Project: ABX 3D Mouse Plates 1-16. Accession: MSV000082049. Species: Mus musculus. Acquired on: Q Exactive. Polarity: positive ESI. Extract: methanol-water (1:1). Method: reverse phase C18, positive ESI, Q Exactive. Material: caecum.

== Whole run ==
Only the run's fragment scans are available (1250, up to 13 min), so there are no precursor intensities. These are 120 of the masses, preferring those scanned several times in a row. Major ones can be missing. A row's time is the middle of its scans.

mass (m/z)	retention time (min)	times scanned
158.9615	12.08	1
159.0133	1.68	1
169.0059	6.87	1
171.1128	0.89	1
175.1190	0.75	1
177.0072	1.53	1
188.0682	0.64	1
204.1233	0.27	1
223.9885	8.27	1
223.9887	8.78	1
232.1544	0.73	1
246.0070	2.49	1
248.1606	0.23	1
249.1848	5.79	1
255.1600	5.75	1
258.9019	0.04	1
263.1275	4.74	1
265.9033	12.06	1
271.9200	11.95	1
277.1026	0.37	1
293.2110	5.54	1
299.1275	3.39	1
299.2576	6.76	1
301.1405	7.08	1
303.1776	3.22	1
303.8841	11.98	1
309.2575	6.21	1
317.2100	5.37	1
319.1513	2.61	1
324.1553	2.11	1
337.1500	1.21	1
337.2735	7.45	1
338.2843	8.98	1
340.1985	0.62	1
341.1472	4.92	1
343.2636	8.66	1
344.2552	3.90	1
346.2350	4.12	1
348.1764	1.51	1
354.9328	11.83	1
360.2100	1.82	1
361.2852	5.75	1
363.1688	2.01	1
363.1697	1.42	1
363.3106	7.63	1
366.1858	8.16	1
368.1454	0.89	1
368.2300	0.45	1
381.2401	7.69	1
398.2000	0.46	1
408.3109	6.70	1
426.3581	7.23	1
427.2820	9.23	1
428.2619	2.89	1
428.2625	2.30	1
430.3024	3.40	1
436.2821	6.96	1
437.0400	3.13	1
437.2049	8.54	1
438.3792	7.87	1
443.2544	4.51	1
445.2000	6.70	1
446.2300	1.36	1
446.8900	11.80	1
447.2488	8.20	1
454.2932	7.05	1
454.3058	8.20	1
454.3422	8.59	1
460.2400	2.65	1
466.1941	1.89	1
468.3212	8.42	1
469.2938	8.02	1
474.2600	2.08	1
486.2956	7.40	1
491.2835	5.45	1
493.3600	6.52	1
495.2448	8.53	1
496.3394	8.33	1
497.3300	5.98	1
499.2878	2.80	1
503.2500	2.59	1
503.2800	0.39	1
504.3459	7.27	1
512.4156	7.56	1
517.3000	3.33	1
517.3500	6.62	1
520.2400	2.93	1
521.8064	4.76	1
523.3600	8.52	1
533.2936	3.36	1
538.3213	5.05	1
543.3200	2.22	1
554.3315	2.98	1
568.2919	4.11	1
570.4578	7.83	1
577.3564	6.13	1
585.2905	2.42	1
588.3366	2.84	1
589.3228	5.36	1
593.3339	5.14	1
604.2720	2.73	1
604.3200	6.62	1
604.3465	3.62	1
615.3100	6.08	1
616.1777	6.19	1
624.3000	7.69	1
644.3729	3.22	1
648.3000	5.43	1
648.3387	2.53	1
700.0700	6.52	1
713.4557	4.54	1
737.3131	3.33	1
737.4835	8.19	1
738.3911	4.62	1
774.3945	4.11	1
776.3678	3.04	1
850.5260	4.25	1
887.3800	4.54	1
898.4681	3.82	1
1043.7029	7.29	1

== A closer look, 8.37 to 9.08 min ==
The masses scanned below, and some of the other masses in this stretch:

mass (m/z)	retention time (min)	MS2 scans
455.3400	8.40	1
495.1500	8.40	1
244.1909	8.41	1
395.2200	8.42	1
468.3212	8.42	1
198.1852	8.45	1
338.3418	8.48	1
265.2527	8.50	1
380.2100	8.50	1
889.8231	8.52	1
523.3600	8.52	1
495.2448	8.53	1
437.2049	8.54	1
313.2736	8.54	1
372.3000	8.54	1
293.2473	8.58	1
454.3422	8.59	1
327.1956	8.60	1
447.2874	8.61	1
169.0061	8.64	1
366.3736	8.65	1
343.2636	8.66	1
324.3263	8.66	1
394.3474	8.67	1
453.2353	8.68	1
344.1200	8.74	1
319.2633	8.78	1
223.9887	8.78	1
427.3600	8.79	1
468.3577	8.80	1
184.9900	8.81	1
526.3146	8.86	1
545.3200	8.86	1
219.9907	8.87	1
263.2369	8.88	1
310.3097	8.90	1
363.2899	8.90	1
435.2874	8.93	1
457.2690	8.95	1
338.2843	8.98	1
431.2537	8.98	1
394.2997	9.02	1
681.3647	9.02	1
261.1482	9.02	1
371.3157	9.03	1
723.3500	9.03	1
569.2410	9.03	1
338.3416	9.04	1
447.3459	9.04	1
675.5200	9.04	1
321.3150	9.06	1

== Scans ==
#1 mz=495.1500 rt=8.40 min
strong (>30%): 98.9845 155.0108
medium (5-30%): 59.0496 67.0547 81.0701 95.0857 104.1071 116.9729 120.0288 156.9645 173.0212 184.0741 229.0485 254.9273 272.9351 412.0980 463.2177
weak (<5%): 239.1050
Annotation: By mass alone: 104.1071 C5H14NO+, 95.0857 C7H11+, 81.0701 C6H9+, 67.0547 C5H7+, 59.0496 C3H7O+.

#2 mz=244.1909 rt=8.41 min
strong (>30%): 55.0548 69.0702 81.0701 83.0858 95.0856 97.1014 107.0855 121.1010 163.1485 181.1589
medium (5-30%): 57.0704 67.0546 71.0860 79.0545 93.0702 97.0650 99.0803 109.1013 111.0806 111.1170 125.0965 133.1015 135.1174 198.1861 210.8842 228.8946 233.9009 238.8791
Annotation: The ion is C13H26NO3+. Class: Fatty Acyls.
Annotated peaks:
- 198.1861 C12H24NO+ (loss of CH2O2)
- 181.1589 C12H21O+ (loss of CH5NO2)
- 163.1485 C12H19+
- 135.1174 C10H15+
- 133.1015 C10H13+
- 125.0965 C8H13O+ (loss of C5H13NO2)
- 121.1010 C9H13+
- 111.1170 C8H15+ (loss of C5H11NO3)
- 111.0806 C7H11O+ (loss of C6H15NO2)
- 109.1013 C8H13+ (loss of C5H13NO3)
- 107.0855 C8H11+
- 99.0803 C6H11O+ (loss of C7H15NO2)
- 97.1014 C7H13+ (loss of C6H13NO3)
- 97.0650 C6H9O+ (loss of C7H17NO2)
- 95.0856 C7H11+ (loss of C6H15NO3)
- 93.0702 C7H9+
- 83.0858 C6H11+ (loss of C7H15NO3)
- 81.0701 C6H9+ (loss of C7H17NO3)
- 79.0545 C6H7+
- 71.0860 C5H11+ (loss of C8H15NO3)
- 69.0702 C5H9+ (loss of C8H17NO3)
- 67.0546 C5H7+ (loss of C8H19NO3)
- 57.0704 C4H9+ (loss of C9H17NO3)
- 55.0548 C4H7+ (loss of C9H19NO3)

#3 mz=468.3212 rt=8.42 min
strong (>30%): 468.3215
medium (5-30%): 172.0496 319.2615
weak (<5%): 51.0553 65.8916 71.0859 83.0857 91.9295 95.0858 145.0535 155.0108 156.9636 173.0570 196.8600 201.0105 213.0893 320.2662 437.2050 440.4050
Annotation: By mass alone: 95.0858 C7H11+, 83.0857 C6H11+, 71.0859 C5H11+.

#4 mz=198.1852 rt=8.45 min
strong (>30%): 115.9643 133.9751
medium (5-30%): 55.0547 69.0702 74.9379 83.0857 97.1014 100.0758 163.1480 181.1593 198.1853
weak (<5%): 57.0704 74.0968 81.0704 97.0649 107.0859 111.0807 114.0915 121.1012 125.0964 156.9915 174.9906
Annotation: The ion is C12H24NO+. Much of the strong signal is not assigned to this ion.

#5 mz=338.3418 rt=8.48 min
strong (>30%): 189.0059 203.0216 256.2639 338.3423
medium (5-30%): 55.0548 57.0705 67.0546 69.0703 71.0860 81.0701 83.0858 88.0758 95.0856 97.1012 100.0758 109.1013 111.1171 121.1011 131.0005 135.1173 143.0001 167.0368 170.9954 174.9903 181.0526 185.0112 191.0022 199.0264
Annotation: The ion is C22H44NO+.
Annotated peaks:
- 338.3423 precursor
- 256.2639 C16H34NO+ (loss of C6H10)
- 135.1173 C10H15+
- 121.1011 C9H13+
- 111.1171 C8H15+
- 109.1013 C8H13+
- 100.0758 C5H10NO+
- 97.1012 C7H13+
- 95.0856 C7H11+
- 88.0758 C4H10NO+
- 83.0858 C6H11+
- 81.0701 C6H9+
- 71.0860 C5H11+
- 69.0703 C5H9+
- 67.0546 C5H7+
- 57.0705 C4H9+
- 55.0548 C4H7+

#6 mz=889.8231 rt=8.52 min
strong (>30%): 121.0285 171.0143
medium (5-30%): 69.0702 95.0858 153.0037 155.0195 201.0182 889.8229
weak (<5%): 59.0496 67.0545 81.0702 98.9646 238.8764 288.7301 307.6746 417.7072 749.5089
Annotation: By mass alone: 95.0858 C7H11+, 69.0702 C5H9+.

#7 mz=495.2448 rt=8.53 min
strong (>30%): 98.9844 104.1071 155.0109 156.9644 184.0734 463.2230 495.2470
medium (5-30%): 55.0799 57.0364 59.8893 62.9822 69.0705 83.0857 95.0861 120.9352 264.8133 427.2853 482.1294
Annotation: By mass alone: 104.1071 C5H14NO+, 95.0861 C7H11+, 83.0857 C6H11+, 69.0705 C5H9+.

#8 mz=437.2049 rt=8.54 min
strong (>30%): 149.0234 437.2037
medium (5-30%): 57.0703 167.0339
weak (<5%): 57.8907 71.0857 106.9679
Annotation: By mass alone: 71.0857 C5H11+, 57.0703 C4H9+.

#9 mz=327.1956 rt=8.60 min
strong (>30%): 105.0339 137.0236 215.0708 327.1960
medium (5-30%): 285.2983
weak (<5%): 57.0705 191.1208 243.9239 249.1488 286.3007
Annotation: The ion is C21H27O3+. Class: Benzene and substituted derivatives.
Annotated peaks:
- 327.1960 precursor
- 249.1488 C15H21O3+ (loss of C6H6)
- 215.0708 C13H11O3+ (loss of C8H16)
- 137.0236 C7H5O3+ (loss of C14H22)
- 105.0339 C7H5O+
- 57.0705 C4H9+

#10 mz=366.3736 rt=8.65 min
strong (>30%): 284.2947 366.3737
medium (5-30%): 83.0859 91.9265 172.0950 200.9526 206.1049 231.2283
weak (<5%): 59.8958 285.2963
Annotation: Tentative composition C24H48NO+.
Structure candidates for C24H47NO [M+H]+, most likely first:
- 16% N-cyclohexyloctadecanamide, CCCCCCCCCCCCCCCCCC(=O)NC1CCCCC1
- 6% N-cyclohexyl-7-ethyl-2-pentylundecanamide, CCCCCC(CCCCC(CC)CCCC)C(=O)NC1CCCCC1
- 78% not listed
Annotated peaks:
- 366.3737 precursor
- 284.2947 C18H38NO+ (loss of C6H10)
- 83.0859 C6H11+

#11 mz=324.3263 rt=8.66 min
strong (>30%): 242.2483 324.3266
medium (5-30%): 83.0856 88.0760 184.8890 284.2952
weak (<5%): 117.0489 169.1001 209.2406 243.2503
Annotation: Ion C21H42NO+, likely [M+H]+ of C21H41NO; structure open.
Structure candidates for C21H41NO [M+H]+, most likely first:
- 23% CCCCCCCCCCCCCCC(=O)NC1CCCCC1 (in silico)
- 77% not listed
Annotated peaks:
- 324.3266 precursor
- 284.2952 C18H38NO+ (loss of C3H4)
- 242.2483 C15H32NO+ (loss of C6H10)
- 88.0760 C4H10NO+
- 83.0856 C6H11+

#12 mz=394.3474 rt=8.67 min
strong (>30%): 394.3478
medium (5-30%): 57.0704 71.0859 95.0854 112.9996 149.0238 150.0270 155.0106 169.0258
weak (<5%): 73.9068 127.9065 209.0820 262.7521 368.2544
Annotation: By mass alone: 95.0854 C7H11+, 71.0859 C5H11+, 57.0704 C4H9+.

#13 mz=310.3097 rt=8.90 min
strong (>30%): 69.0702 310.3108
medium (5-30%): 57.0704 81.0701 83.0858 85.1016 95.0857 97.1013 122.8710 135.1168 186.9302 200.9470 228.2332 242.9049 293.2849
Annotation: Tentative composition C20H40NO+.
Annotated peaks:
- 310.3108 precursor
- 293.2849 C20H37O+ (loss of NH3)
- 228.2332 C14H30NO+ (loss of C6H10)
- 135.1168 C10H15+
- 97.1013 C7H13+
- 95.0857 C7H11+
- 85.1016 C6H13+
- 83.0858 C6H11+
- 81.0701 C6H9+
- 69.0702 C5H9+
- 57.0704 C4H9+

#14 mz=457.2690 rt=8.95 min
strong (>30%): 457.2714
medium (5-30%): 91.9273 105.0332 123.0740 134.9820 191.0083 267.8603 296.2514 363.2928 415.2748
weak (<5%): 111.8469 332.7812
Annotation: Tentative composition C22H43NaO6P+. Another ion of the same compound would help confirm this.

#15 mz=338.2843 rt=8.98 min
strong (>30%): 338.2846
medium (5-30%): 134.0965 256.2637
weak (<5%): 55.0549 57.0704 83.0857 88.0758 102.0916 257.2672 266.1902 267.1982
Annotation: By mass alone: 134.0965 C9H12N+, 88.0758 C4H10NO+, 83.0857 C6H11+.

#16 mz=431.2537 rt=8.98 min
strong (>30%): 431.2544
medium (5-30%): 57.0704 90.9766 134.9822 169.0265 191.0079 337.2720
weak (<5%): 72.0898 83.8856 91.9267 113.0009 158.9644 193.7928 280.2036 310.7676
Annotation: Ion C20H41NaO6P+, likely [M+Na]+ of C20H41O6P; structure open. Another ion of the same compound would help confirm this.
Annotated peaks:
- 431.2544 precursor
- 337.2720 C19H38NaO3+ (loss of CH3O3P)
- 191.0079 C4H9NaO5P+
- 134.9822 CH5NaO4P+
- 113.0009 CH6O4P+
- 57.0704 C4H9+

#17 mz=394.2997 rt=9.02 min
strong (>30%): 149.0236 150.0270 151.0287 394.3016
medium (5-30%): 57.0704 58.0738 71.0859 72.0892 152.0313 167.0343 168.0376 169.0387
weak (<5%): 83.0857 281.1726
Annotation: By mass alone: 71.0859 C5H11+, 57.0704 C4H9+.

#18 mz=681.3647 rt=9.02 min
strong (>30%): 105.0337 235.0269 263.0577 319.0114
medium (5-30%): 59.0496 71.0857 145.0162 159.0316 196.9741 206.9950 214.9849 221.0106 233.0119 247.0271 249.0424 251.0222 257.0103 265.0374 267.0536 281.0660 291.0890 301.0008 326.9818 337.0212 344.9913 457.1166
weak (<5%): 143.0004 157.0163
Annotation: By mass alone: 71.0857 C5H11+, 59.0496 C3H7O+.

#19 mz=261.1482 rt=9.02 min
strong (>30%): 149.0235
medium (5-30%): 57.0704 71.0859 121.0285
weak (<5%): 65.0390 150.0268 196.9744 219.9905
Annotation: The ion is C16H21O3+. Class: Benzene and substituted derivatives.
Annotated peaks:
- 149.0235 C8H5O3+ (loss of C8H16)
- 121.0285 C7H5O2+ (loss of C9H16O)
- 71.0859 C5H11+ (loss of C11H10O3)
- 57.0704 C4H9+

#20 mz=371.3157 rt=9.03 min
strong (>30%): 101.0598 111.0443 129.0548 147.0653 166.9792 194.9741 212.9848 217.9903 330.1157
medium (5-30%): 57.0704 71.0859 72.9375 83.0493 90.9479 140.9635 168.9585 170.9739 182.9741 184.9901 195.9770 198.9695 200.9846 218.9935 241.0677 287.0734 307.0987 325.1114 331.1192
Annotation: The ion is C22H43O4+. Much of the strong signal is not assigned to this ion.

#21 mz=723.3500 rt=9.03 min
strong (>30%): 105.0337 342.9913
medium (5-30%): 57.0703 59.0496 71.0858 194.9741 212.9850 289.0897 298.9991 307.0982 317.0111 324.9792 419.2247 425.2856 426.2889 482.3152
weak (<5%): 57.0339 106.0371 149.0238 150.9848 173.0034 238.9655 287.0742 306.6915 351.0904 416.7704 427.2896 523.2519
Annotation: By mass alone: 71.0858 C5H11+, 59.0496 C3H7O+, 57.0703 C4H9+.

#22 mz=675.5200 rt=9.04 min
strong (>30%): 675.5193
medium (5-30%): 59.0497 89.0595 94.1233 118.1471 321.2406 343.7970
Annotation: By mass alone: 89.0595 C4H9O2+, 59.0497 C3H7O+.

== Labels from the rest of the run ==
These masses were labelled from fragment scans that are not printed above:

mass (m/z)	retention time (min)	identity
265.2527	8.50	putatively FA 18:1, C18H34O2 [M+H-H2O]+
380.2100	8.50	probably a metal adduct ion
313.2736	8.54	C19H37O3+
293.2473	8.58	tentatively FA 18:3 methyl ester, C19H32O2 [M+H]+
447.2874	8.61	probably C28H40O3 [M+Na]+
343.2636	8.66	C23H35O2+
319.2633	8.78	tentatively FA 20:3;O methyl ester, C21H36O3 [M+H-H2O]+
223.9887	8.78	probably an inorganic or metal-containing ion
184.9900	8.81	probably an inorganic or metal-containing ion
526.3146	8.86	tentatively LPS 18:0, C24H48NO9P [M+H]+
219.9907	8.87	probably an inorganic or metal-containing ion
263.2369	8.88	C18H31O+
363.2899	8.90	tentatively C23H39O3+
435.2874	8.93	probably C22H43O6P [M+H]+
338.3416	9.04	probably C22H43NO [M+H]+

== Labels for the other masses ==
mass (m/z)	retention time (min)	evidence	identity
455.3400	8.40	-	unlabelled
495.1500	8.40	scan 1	unlabelled
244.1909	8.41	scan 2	C13H26NO3+
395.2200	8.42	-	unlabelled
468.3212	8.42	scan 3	unlabelled
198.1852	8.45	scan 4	probably C12H24NO+ (the spectrum may be mixed)
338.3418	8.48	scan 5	C22H44NO+
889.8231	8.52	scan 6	unlabelled
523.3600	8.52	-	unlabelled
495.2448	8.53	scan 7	unlabelled
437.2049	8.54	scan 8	unlabelled
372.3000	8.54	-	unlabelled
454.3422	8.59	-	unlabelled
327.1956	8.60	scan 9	C21H27O3+
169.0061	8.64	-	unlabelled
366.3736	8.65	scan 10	tentatively C24H48NO+
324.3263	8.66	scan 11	probably C21H41NO [M+H]+
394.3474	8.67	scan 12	unlabelled
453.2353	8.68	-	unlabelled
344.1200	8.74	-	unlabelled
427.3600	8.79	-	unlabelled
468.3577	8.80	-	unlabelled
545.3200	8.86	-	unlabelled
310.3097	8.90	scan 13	tentatively C20H40NO+
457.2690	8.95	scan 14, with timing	probably [M+Na]+ of the molecule that gives 435.2874 (C22H43O6P)
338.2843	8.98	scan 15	unlabelled
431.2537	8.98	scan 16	probably C20H41O6P [M+Na]+
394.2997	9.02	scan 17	unlabelled
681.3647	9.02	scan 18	unlabelled
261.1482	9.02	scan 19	C16H21O3+
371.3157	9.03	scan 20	probably C22H43O4+ (the spectrum may be mixed)
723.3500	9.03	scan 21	unlabelled
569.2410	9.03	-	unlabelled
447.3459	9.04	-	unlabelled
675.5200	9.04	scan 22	unlabelled
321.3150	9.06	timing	probably [M+H-NH3]+ of the molecule that gives 338.3416 (C22H43NO)

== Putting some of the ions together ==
- At 8.93 min, 2 masses probably come from one molecule, C22H43O6P: 435.2874 [M+H]+ and 457.2690 [M+Na]+.
- At 9.04 min, 2 masses probably come from one molecule, C22H43NO: 338.3416 [M+H]+ and 321.3150 [M+H-NH3]+.